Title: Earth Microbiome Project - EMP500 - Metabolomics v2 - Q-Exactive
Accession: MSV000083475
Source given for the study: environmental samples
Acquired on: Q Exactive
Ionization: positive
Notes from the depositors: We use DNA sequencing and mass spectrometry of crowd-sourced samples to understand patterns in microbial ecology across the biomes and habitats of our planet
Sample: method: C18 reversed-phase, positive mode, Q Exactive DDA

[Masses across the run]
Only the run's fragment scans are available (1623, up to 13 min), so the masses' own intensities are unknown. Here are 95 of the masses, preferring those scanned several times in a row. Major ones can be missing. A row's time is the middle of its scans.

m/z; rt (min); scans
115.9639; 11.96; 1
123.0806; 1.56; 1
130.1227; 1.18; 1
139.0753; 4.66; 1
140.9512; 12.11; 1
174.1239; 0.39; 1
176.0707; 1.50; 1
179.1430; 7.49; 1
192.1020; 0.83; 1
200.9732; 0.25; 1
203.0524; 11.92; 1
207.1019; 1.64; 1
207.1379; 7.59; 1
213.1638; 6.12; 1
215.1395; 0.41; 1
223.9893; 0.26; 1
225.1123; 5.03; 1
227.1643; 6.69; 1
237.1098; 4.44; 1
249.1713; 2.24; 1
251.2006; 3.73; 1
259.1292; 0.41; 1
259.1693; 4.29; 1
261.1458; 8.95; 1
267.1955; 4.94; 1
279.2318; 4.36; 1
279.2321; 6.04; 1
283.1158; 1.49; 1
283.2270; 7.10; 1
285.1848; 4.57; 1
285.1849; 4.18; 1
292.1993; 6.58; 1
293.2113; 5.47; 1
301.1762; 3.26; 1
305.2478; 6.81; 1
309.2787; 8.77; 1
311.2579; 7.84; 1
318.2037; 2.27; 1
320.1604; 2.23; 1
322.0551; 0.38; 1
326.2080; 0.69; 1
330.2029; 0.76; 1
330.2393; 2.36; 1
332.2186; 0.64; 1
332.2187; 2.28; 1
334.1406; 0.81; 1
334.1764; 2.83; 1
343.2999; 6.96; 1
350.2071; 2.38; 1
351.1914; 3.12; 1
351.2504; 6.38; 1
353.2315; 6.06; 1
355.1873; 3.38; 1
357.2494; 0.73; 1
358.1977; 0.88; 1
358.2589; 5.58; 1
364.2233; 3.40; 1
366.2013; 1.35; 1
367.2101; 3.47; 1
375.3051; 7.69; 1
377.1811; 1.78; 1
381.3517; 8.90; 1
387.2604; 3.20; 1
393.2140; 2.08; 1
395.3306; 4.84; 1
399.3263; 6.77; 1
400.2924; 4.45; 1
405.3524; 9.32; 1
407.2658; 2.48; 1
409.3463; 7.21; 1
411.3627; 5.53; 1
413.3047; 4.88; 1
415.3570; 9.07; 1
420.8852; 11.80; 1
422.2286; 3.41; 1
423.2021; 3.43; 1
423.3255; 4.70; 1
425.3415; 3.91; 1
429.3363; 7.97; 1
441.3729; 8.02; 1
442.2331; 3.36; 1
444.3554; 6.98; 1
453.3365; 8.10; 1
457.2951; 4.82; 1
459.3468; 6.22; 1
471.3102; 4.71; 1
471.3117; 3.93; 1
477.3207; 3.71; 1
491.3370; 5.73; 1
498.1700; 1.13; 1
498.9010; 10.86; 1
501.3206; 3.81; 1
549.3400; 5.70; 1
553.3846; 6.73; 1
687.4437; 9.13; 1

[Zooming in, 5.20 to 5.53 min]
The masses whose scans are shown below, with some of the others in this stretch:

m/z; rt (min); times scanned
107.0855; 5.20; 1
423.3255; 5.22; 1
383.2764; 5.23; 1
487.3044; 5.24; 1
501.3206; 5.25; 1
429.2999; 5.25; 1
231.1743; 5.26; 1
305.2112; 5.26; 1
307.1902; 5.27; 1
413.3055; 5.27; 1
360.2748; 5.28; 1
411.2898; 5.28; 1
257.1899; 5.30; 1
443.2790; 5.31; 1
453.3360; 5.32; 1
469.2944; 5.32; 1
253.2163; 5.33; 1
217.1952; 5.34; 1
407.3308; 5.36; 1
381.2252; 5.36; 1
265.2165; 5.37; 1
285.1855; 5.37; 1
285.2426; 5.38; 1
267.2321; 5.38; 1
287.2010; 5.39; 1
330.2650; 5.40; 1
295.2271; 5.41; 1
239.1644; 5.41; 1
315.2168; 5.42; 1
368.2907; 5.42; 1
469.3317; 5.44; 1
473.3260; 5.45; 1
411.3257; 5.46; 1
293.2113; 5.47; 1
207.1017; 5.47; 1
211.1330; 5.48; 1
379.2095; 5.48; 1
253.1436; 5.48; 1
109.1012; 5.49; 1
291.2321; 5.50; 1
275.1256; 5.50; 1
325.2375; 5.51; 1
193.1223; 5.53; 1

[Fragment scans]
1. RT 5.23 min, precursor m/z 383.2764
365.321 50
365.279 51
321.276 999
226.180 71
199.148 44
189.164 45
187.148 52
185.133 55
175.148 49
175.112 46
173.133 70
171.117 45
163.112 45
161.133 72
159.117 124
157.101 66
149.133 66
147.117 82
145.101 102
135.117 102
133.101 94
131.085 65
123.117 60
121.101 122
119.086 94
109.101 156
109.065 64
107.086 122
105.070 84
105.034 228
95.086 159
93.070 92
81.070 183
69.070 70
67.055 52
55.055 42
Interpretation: By mass alone: 173.133 C13H17+, 161.133 C12H17+, 157.101 C12H13+, 149.133 C11H17+, 123.117 C9H15+, 119.086 C9H11+, 109.101 C8H13+, 109.065 C7H9O+, 107.086 C8H11+, 105.070 C8H9+, 95.086 C7H11+, 93.070 C7H9+, 81.070 C6H9+, 69.070 C5H9+, 67.055 C5H7+.

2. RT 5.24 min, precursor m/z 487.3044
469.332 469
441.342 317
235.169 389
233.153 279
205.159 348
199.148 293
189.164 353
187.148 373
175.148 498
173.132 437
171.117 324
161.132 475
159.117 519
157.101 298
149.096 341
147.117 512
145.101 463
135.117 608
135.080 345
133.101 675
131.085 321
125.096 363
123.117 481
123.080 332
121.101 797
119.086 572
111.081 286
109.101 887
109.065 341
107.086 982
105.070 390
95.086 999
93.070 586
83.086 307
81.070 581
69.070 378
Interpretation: Ion C27H44NaO6+, likely [M+Na]+ of C27H44O6; structure open. Estimated probability 0.91. Likely class: Steroids and steroid derivatives.
Peaks: 69.070 = C5H9+ | 81.070 = C6H9+ | 83.086 = C6H11+ | 93.070 = C7H9+ | 95.086 = C7H11+ | 105.070 = C8H9+ | 107.086 = C8H11+ | 109.065 = C7H9O+ | 109.101 = C8H13+ | 111.081 = C7H11O+ | 119.086 = C9H11+ | 123.080 = C8H11O+ | 123.117 = C9H15+ | 125.096 = C8H13O+ | 135.080 = C9H11O+ | 149.096 = C10H13O+ | 157.101 = C12H13+ | 161.132 = C12H17+ | 171.117 = C13H15+ | 173.132 = C13H17+ | 175.148 = C13H19+ | 187.148 = C14H19+ | 189.164 = C14H21+ | 199.148 = C15H19+ | 205.159 = C14H21O+ | 233.153 = C15H21O2+ | 235.169 = C15H23O2+
Chance of each structure for C27H44O6 [M+Na]+: CC(C)(O)CCC(O)C(C)(O)C1CCC2C3=CC(=O)C4CC(O)C(O)CC4(C)C3CCC21C, p=0.05 | Ecdysone, CC(C(O)CCC(C)(C)O)C1CCC2(O)C3=CC(=O)C4CC(O)C(O)CC4(C)C3CCC12C, p=0.04 | Ponasterone A, CC(C)CCC(O)C(C)(O)C1CCC2(O)C3=CC(=O)C4CC(O)C(O)CC4(C)C3CCC12C, p=0.03 | 2-Deoxy-20-hydroxyecdysone, CC(C)(O)CCC(O)C(C)(O)C1CCC2(O)C3=CC(=O)C4CC(O)CCC4(C)C3CCC12C, p=0.03 | other, p=0.85

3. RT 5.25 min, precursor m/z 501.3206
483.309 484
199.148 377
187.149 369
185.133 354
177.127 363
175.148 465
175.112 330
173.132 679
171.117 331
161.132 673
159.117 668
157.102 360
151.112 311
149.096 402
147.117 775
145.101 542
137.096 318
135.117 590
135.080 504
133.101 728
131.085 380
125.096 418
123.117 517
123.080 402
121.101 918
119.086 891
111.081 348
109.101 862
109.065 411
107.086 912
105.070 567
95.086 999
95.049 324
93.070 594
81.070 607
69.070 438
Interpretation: The ion is C30H45O6+. Estimated probability 0.99.
Peaks: 69.070 = C5H9+ | 81.070 = C6H9+ | 93.070 = C7H9+ | 95.049 = C6H7O+ | 95.086 = C7H11+ | 105.070 = C8H9+ | 107.086 = C8H11+ | 109.065 = C7H9O+ | 109.101 = C8H13+ | 111.081 = C7H11O+ | 119.086 = C9H11+ | 123.080 = C8H11O+ | 123.117 = C9H15+ | 125.096 = C8H13O+ | 135.080 = C9H11O+ | 137.096 = C9H13O+ | 149.096 = C10H13O+ | 151.112 = C10H15O+ | 157.102 = C12H13+ | 161.132 = C12H17+ | 171.117 = C13H15+ | 173.132 = C13H17+ | 175.112 = C12H15O+ | 175.148 = C13H19+ | 177.127 = C12H17O+ | 185.133 = C14H17+ | 187.149 = C14H19+ | 199.148 = C15H19+

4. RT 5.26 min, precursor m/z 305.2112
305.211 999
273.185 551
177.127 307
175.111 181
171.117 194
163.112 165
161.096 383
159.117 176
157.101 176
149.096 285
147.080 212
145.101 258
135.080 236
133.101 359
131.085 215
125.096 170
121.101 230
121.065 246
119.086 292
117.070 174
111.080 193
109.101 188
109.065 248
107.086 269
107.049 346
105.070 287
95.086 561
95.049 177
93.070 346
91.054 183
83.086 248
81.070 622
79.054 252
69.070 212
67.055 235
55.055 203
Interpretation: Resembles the [M+H-H2O]+ spectrum of FA 18:4;O (m/z 275.2006); the precursor differs by +CH2O. Ion formula C19H29O3+. Treat the relationship as a lead only.
Peaks: 55.055 = C4H7+ | 67.055 = C5H7+ | 69.070 = C5H9+ | 79.054 = C6H7+ | 81.070 = C6H9+ | 83.086 = C6H11+ | 91.054 = C7H7+ | 93.070 = C7H9+ | 95.049 = C6H7O+ | 95.086 = C7H11+ | 105.070 = C8H9+ | 107.049 = C7H7O+ | 107.086 = C8H11+ | 109.065 = C7H9O+ | 109.101 = C8H13+ | 111.080 = C7H11O+ | 117.070 = C9H9+ | 119.086 = C9H11+ | 121.065 = C8H9O+ | 125.096 = C8H13O+ | 135.080 = C9H11O+ | 147.080 = C10H11O+ | 149.096 = C10H13O+ | 157.101 = C12H13+ | 161.096 = C11H13O+ | 163.112 = C11H15O+ | 171.117 = C13H15+ | 175.111 = C12H15O+ | 177.127 = C12H17O+ | 305.211 = precursor

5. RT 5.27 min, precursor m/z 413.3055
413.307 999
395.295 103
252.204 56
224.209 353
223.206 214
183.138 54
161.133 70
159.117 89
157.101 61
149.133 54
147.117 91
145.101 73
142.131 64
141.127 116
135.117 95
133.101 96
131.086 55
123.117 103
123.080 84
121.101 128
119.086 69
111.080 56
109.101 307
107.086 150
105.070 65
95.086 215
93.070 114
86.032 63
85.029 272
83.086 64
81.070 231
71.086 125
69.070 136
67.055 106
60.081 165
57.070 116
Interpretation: Tentative composition C27H41O3+. Estimated probability 0.86.
Peaks: 57.070 = C4H9+ | 67.055 = C5H7+ | 69.070 = C5H9+ | 71.086 = C5H11+ | 81.070 = C6H9+ | 83.086 = C6H11+ | 85.029 = C4H5O2+ | 93.070 = C7H9+ | 95.086 = C7H11+ | 105.070 = C8H9+ | 107.086 = C8H11+ | 109.101 = C8H13+ | 111.080 = C7H11O+ | 119.086 = C9H11+ | 123.080 = C8H11O+ | 123.117 = C9H15+ | 141.127 = C9H17O+ | 149.133 = C11H17+ | 157.101 = C12H13+ | 161.133 = C12H17+ | 183.138 = C11H19O2+ | 223.206 = C15H27O+ | 395.295 = C27H39O2+ loss of H2O | 413.307 = precursor

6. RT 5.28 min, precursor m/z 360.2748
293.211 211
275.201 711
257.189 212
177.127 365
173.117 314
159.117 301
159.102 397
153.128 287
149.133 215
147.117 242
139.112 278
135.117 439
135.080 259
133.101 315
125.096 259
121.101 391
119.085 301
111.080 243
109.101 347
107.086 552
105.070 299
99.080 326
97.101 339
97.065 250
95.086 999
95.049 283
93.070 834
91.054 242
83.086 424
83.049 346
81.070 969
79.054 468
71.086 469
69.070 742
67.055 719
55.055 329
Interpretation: The ion is C19H38NO5+. Estimated probability 1.00. Likely class: Fatty Acyls.
Peaks: 55.055 = C4H7+ | 67.055 = C5H7+ | 69.070 = C5H9+ | 71.086 = C5H11+ | 79.054 = C6H7+ | 81.070 = C6H9+ | 83.049 = C5H7O+ | 83.086 = C6H11+ | 91.054 = C7H7+ | 93.070 = C7H9+ | 95.049 = C6H7O+ | 95.086 = C7H11+ | 97.065 = C6H9O+ | 97.101 = C7H13+ | 99.080 = C6H11O+ | 105.070 = C8H9+ | 107.086 = C8H11+ | 109.101 = C8H13+ | 111.080 = C7H11O+ | 119.085 = C9H11+ | 125.096 = C8H13O+ | 135.080 = C9H11O+ | 139.112 = C9H15O+ | 149.133 = C11H17+ | 153.128 = C10H17O+ | 159.102 = C8H15O3+ | 173.117 = C9H17O3+ | 177.127 = C12H17O+ | 257.189 = C18H25O+ | 275.201 = C18H27O2+ | 293.211 = C18H29O3+

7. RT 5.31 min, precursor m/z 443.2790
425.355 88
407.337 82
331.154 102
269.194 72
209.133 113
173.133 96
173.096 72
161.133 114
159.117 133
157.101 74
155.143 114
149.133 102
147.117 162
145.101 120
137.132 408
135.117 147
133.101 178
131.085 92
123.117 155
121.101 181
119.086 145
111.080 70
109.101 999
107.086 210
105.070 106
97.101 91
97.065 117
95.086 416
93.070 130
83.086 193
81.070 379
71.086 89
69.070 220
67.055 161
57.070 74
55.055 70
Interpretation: Tentative composition C25H40NaO5+. Estimated probability 0.86.
Peaks: 55.055 = C4H7+ | 57.070 = C4H9+ | 67.055 = C5H7+ | 69.070 = C5H9+ | 71.086 = C5H11+ | 81.070 = C6H9+ | 83.086 = C6H11+ | 93.070 = C7H9+ | 95.086 = C7H11+ | 97.065 = C6H9O+ | 97.101 = C7H13+ | 105.070 = C8H9+ | 107.086 = C8H11+ | 109.101 = C8H13+ | 111.080 = C7H11O+ | 119.086 = C9H11+ | 123.117 = C9H15+ | 137.132 = C10H17+ | 149.133 = C11H17+ | 155.143 = C10H19O+ | 157.101 = C12H13+ | 161.133 = C12H17+ | 173.096 = C12H13O+ | 173.133 = C13H17+ | 209.133 = C16H17+

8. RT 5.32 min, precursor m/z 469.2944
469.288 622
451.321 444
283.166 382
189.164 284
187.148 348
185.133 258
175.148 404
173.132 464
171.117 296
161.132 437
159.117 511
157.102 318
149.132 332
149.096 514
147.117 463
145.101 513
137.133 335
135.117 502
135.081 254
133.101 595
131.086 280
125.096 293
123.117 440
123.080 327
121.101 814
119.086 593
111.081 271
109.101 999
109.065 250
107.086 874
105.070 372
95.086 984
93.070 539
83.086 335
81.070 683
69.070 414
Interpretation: Ranked ion formulas (unconfirmed): C29H41O5+, score 0.79. If C29H41O5+: assigned product ions: 189.164 C14H21+, 187.148 C14H19+, 185.133 C14H17+, 175.148 C13H19+, 173.132 C13H17+, 171.117 C13H15+, 161.132 C12H17+, 157.102 C12H13+, 149.132 C11H17+, 149.096 C10H13O+, 137.133 C10H17+, 135.081 C9H11O+, 125.096 C8H13O+, 123.117 C9H15+, 123.080 C8H11O+, 119.086 C9H11+, 111.081 C7H11O+, 109.101 C8H13+, 109.065 C7H9O+, 107.086 C8H11+, 105.070 C8H9+, 95.086 C7H11+, 93.070 C7H9+, 83.086 C6H11+, 81.070 C6H9+, 69.070 C5H9+.

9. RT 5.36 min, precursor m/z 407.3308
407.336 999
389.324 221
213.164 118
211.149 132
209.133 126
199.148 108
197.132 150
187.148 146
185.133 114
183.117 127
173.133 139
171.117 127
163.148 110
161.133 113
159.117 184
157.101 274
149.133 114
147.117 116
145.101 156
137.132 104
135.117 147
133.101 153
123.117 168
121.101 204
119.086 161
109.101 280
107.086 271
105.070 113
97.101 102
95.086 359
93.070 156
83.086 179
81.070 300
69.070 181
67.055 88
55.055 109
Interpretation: Ranked ion formulas (unconfirmed): C29H43O+, score 0.87. If C29H43O+: assigned product ions: 213.164 C16H21+, 211.149 C16H19+, 209.133 C16H17+, 199.148 C15H19+, 197.132 C15H17+, 187.148 C14H19+, 185.133 C14H17+, 183.117 C14H15+, 173.133 C13H17+, 171.117 C13H15+, 163.148 C12H19+, 161.133 C12H17+, 157.101 C12H13+, 149.133 C11H17+, 137.132 C10H17+, 123.117 C9H15+, 119.086 C9H11+, 109.101 C8H13+, 107.086 C8H11+, 105.070 C8H9+, 97.101 C7H13+, 95.086 C7H11+, 93.070 C7H9+, 83.086 C6H11+, 81.070 C6H9+, 69.070 C5H9+, 67.055 C5H7+, 55.055 C4H7+.

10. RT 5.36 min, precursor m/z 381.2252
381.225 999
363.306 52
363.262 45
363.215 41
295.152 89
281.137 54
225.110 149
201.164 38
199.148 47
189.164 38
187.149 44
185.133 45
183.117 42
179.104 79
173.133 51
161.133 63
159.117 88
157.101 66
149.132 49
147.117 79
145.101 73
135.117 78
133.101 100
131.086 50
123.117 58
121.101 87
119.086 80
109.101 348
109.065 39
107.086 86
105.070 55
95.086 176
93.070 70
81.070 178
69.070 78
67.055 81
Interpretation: The ion is C19H34NaO6+. Another ion of the same compound would help confirm this. Estimated probability 0.96.
Peaks: 67.055 = C5H7+ | 69.070 = C5H9+ | 81.070 = C6H9+ | 93.070 = C7H9+ | 95.086 = C7H11+ | 105.070 = C8H9+ | 107.086 = C8H11+ | 109.065 = C7H9O+ | 109.101 = C8H13+ | 119.086 = C9H11+ | 123.117 = C9H15+ | 149.132 = C11H17+ | 157.101 = C12H13+ | 161.133 = C12H17+ | 173.133 = C13H17+ | 179.104 = C9H16NaO2+ | 183.117 = C14H15+ | 185.133 = C14H17+ | 187.149 = C14H19+ | 189.164 = C14H21+ | 199.148 = C15H19+ | 201.164 = C15H21+ | 225.110 = C10H18NaO4+ | 281.137 = C13H22NaO5+ | 295.152 = C14H24NaO5+ loss of C5H10O | 363.215 = C19H32NaO5+ loss of H2O | 381.225 = precursor

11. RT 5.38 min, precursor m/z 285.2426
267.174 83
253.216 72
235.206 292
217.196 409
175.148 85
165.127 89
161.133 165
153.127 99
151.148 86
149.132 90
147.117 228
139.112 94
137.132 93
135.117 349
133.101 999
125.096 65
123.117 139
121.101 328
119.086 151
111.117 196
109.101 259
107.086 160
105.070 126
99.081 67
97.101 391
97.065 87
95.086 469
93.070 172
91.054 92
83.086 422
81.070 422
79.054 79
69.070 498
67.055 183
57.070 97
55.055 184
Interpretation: The ion is C17H33O3+. Estimated probability 1.00. Likely class: Fatty Acyls.
Peaks: 55.055 = C4H7+ | 57.070 = C4H9+ | 67.055 = C5H7+ | 69.070 = C5H9+ | 79.054 = C6H7+ | 81.070 = C6H9+ | 83.086 = C6H11+ | 91.054 = C7H7+ | 93.070 = C7H9+ | 95.086 = C7H11+ | 97.065 = C6H9O+ | 97.101 = C7H13+ | 99.081 = C6H11O+ | 105.070 = C8H9+ | 107.086 = C8H11+ | 109.101 = C8H13+ | 111.117 = C8H15+ | 119.086 = C9H11+ | 123.117 = C9H15+ | 125.096 = C8H13O+ | 137.132 = C10H17+ | 139.112 = C9H15O+ | 149.132 = C11H17+ | 151.148 = C11H19+ | 153.127 = C10H17O+ | 217.196 = C16H25+ | 235.206 = C16H27O+ | 253.216 = C16H29O2+ loss of CH4O

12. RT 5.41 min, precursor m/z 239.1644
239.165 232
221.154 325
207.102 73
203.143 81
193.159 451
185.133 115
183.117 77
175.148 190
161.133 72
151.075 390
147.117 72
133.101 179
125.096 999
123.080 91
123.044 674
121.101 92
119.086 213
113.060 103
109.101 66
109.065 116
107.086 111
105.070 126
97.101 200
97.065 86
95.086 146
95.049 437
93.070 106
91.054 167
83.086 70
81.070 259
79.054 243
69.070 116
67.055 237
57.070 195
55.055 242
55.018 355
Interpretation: The ion is C14H23O3+. Estimated probability 1.00.
Peaks: 55.018 = C3H3O+ | 55.055 = C4H7+ | 57.070 = C4H9+ | 67.055 = C5H7+ | 69.070 = C5H9+ | 79.054 = C6H7+ | 81.070 = C6H9+ | 83.086 = C6H11+ | 91.054 = C7H7+ | 93.070 = C7H9+ | 95.049 = C6H7O+ | 95.086 = C7H11+ | 97.065 = C6H9O+ | 97.101 = C7H13+ | 105.070 = C8H9+ | 107.086 = C8H11+ | 109.065 = C7H9O+ | 109.101 = C8H13+ | 113.060 = C6H9O2+ | 119.086 = C9H11+ | 123.044 = C7H7O2+ | 123.080 = C8H11O+ | 125.096 = C8H13O+ | 151.075 = C9H11O2+ loss of C5H12O | 161.133 = C12H17+ loss of C2H6O3 | 175.148 = C13H19+ loss of CH2O2 + H2O | 185.133 = C14H17+ loss of 3 H2O | 193.159 = C13H21O+ loss of CH2O2 | 203.143 = C14H19O+ loss of 2 H2O | 221.154 = C14H21O2+ loss of H2O | 239.165 = precursor

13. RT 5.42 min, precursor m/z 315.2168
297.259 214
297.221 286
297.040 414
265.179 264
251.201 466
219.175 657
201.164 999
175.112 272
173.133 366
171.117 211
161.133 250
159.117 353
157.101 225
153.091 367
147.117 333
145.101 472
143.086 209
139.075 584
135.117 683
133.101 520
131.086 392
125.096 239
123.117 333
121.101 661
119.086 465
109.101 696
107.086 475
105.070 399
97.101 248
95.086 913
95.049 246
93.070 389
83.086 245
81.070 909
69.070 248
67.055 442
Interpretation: Ion C17H31O5+, likely [M+H]+ of C17H30O5; structure open. Estimated probability 0.94.
Peaks: 67.055 = C5H7+ | 69.070 = C5H9+ | 81.070 = C6H9+ | 83.086 = C6H11+ | 93.070 = C7H9+ | 95.049 = C6H7O+ | 95.086 = C7H11+ | 97.101 = C7H13+ | 105.070 = C8H9+ | 107.086 = C8H11+ | 109.101 = C8H13+ | 119.086 = C9H11+ | 123.117 = C9H15+ | 125.096 = C8H13O+ | 139.075 = C8H11O2+ | 143.086 = C11H11+ | 153.091 = C9H13O2+ | 157.101 = C12H13+ | 161.133 = C12H17+ | 171.117 = C13H15+ | 173.133 = C13H17+ | 201.164 = C15H21+ | 219.175 = C15H23O+ | 251.201 = C16H27O2+ loss of CH2O2 + H2O | 265.179 = C16H25O3+

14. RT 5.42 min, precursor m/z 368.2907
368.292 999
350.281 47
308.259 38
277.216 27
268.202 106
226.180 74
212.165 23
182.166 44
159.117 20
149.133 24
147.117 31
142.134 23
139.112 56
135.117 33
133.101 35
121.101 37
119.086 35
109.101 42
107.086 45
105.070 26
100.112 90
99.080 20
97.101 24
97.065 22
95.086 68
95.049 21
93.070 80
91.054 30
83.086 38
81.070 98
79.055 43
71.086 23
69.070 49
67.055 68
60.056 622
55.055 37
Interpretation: Tentative composition C20H38N3O3+. Estimated probability 0.70.
Peaks: 55.055 = C4H7+ | 67.055 = C5H7+ | 69.070 = C5H9+ | 79.055 = C6H7+ | 81.070 = C6H9+ | 83.086 = C6H11+ | 91.054 = C7H7+ | 93.070 = C7H9+ | 95.086 = C7H11+ | 100.112 = C6H14N+ | 105.070 = C8H9+ | 107.086 = C8H11+ | 109.101 = C8H13+ | 119.086 = C9H11+ | 139.112 = C9H15O+ | 182.166 = C10H20N3+ | 226.180 = C13H24NO2+ | 268.202 = C14H26N3O2+ | 277.216 = C18H29O2+ loss of C2H9N3O | 308.259 = C19H34NO2+ loss of CH4N2O | 350.281 = C20H36N3O2+ loss of H2O | 368.292 = precursor

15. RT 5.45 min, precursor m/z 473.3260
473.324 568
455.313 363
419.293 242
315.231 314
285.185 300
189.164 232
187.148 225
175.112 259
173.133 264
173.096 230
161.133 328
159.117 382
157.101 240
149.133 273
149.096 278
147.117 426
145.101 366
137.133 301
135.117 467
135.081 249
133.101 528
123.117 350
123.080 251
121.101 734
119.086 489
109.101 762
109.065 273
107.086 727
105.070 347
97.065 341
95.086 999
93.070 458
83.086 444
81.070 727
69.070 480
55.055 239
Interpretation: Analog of Ergosterol peroxide (CC(C)C(C)C=CC(C)C1CCC2C1(C)CCC1C23C=CC2(CC(O)CCC12C)OO3); mass difference +43.9898, +CO2. Formula C29H44O5, [M+H]+. Probably a carboxyl group added; the site is not known. The scaffold is a hypothesis.
Peaks: 55.055 = C4H7+ | 69.070 = C5H9+ | 81.070 = C6H9+ | 83.086 = C6H11+ | 93.070 = C7H9+ | 95.086 = C7H11+ | 105.070 = C8H9+ | 107.086 = C8H11+ | 109.101 = C8H13+ | 119.086 = C9H11+ | 123.117 = C9H15+ | 135.081 = C9H11O+ | 137.133 = C10H17+ | 149.096 = C10H13O+ | 149.133 = C11H17+ | 157.101 = C12H13+ | 161.133 = C12H17+ | 173.096 = C12H13O+ | 173.133 = C13H17+ | 175.112 = C12H15O+ | 187.148 = C14H19+ | 473.324 = precursor

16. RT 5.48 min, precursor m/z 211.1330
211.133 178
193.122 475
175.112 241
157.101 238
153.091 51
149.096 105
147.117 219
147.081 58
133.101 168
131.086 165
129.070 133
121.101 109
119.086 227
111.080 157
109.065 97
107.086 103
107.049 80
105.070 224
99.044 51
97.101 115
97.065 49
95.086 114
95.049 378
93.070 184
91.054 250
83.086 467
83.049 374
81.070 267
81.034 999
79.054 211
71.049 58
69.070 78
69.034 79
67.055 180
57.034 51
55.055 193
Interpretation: The ion is C12H19O3+. Estimated probability 1.00.
Peaks: 55.055 = C4H7+ | 57.034 = C3H5O+ | 67.055 = C5H7+ | 69.034 = C4H5O+ | 69.070 = C5H9+ | 71.049 = C4H7O+ | 79.054 = C6H7+ | 81.034 = C5H5O+ | 81.070 = C6H9+ | 83.049 = C5H7O+ | 83.086 = C6H11+ | 91.054 = C7H7+ | 93.070 = C7H9+ | 95.049 = C6H7O+ | 95.086 = C7H11+ | 97.065 = C6H9O+ | 97.101 = C7H13+ | 99.044 = C5H7O2+ | 105.070 = C8H9+ | 107.049 = C7H7O+ | 107.086 = C8H11+ | 109.065 = C7H9O+ | 111.080 = C7H11O+ | 119.086 = C9H11+ loss of C3H8O3 | 129.070 = C10H9+ | 147.081 = C10H11O+ | 149.096 = C10H13O+ loss of C2H6O2 | 153.091 = C9H13O2+ loss of C3H6O | 157.101 = C12H13+ loss of 3 H2O | 175.112 = C12H15O+ loss of 2 H2O | 193.122 = C12H17O2+ loss of H2O | 211.133 = precursor

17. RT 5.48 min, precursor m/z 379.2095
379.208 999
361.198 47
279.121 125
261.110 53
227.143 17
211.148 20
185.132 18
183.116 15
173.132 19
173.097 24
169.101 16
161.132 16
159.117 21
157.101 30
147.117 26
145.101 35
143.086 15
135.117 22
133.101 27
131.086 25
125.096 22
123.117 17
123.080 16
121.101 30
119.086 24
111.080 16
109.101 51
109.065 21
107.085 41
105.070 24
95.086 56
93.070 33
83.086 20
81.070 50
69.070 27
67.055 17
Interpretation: Ion C19H32NaO6+, likely [M+Na]+ of C19H32O6; structure open. Estimated probability 0.96.
Peaks: 67.055 = C5H7+ | 69.070 = C5H9+ | 81.070 = C6H9+ | 83.086 = C6H11+ | 93.070 = C7H9+ | 95.086 = C7H11+ | 105.070 = C8H9+ | 107.085 = C8H11+ | 109.065 = C7H9O+ | 109.101 = C8H13+ | 111.080 = C7H11O+ | 119.086 = C9H11+ | 123.080 = C8H11O+ | 123.117 = C9H15+ | 125.096 = C8H13O+ | 143.086 = C11H11+ | 157.101 = C12H13+ | 161.132 = C12H17+ | 169.101 = C13H13+ | 173.097 = C12H13O+ | 173.132 = C13H17+ | 183.116 = C14H15+ | 185.132 = C14H17+ | 211.148 = C16H19+ | 227.143 = C16H19O+ | 261.110 = C13H18NaO4+ | 279.121 = C13H20NaO5+ | 361.198 = C19H30NaO5+ loss of H2O | 379.208 = precursor

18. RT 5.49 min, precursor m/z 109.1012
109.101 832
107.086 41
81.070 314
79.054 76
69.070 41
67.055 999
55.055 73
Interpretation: The ion is C8H13+. Possibly formed in the source. Estimated probability 1.00.
Peaks: 55.055 = C4H7+ loss of C4H6 | 67.055 = C5H7+ loss of C3H6 | 69.070 = C5H9+ loss of C3H4 | 79.054 = C6H7+ loss of C2H6 | 81.070 = C6H9+ loss of C2H4 | 109.101 = precursor

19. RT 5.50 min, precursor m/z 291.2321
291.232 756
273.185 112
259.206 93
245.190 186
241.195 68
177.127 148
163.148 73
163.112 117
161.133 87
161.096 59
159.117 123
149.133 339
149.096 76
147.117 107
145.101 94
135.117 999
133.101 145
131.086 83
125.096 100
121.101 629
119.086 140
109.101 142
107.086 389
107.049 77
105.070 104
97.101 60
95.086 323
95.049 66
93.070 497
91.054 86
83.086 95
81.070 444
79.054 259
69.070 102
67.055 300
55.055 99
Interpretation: The ion is C19H31O2+. Estimated probability 1.00. Likely class: Fatty Acyls.
Peaks: 55.055 = C4H7+ | 67.055 = C5H7+ | 69.070 = C5H9+ | 79.054 = C6H7+ | 81.070 = C6H9+ | 83.086 = C6H11+ | 91.054 = C7H7+ | 93.070 = C7H9+ | 95.049 = C6H7O+ | 95.086 = C7H11+ | 97.101 = C7H13+ | 105.070 = C8H9+ | 107.049 = C7H7O+ | 107.086 = C8H11+ | 109.101 = C8H13+ | 119.086 = C9H11+ | 125.096 = C8H13O+ | 149.096 = C10H13O+ | 149.133 = C11H17+ | 161.096 = C11H13O+ | 161.133 = C12H17+ | 163.112 = C11H15O+ | 163.148 = C12H19+ | 177.127 = C12H17O+ | 241.195 = C18H25+ | 245.190 = C17H25O+ loss of C2H6O | 259.206 = C18H27O+ loss of CH4O | 291.232 = precursor

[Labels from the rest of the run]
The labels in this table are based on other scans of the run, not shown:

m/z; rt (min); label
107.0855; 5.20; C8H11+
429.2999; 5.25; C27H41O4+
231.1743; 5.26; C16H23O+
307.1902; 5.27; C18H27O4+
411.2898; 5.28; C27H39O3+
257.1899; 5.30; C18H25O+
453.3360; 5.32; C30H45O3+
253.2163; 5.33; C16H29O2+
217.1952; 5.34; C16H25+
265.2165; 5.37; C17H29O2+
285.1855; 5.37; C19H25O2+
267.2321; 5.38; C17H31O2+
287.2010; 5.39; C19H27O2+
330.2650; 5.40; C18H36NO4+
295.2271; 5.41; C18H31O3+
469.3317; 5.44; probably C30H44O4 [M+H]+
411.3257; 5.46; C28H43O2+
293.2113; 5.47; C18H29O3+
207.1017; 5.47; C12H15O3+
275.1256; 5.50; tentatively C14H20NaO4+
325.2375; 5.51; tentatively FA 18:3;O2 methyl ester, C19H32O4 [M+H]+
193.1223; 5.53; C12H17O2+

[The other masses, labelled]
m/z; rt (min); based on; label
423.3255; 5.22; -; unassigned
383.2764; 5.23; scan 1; unassigned
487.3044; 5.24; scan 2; probably C27H44O6 [M+Na]+
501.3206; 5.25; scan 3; C30H45O6+
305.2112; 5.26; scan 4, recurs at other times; C19H29O3+ (perhaps background, or a peak's tail)
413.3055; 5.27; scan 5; tentatively C27H41O3+
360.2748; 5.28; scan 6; C19H38NO5+
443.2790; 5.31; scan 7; tentatively C25H40NaO5+
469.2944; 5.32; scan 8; unassigned
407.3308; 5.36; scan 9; unassigned
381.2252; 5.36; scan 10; probably C19H34NaO6+
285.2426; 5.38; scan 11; C17H33O3+
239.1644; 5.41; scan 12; C14H23O3+
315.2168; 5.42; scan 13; probably C17H30O5 [M+H]+
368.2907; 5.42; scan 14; tentatively C20H38N3O3+
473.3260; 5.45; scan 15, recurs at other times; probably C29H44O5 [M+H]+ (perhaps background, or a peak's tail)
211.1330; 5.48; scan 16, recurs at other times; C12H19O3+ (perhaps background, or a peak's tail)
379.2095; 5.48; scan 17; probably C19H32O6 [M+Na]+
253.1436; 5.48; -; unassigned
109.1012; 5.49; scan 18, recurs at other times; C8H13+ (perhaps background, or a peak's tail)
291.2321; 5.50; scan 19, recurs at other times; C19H31O2+ (perhaps background, or a peak's tail)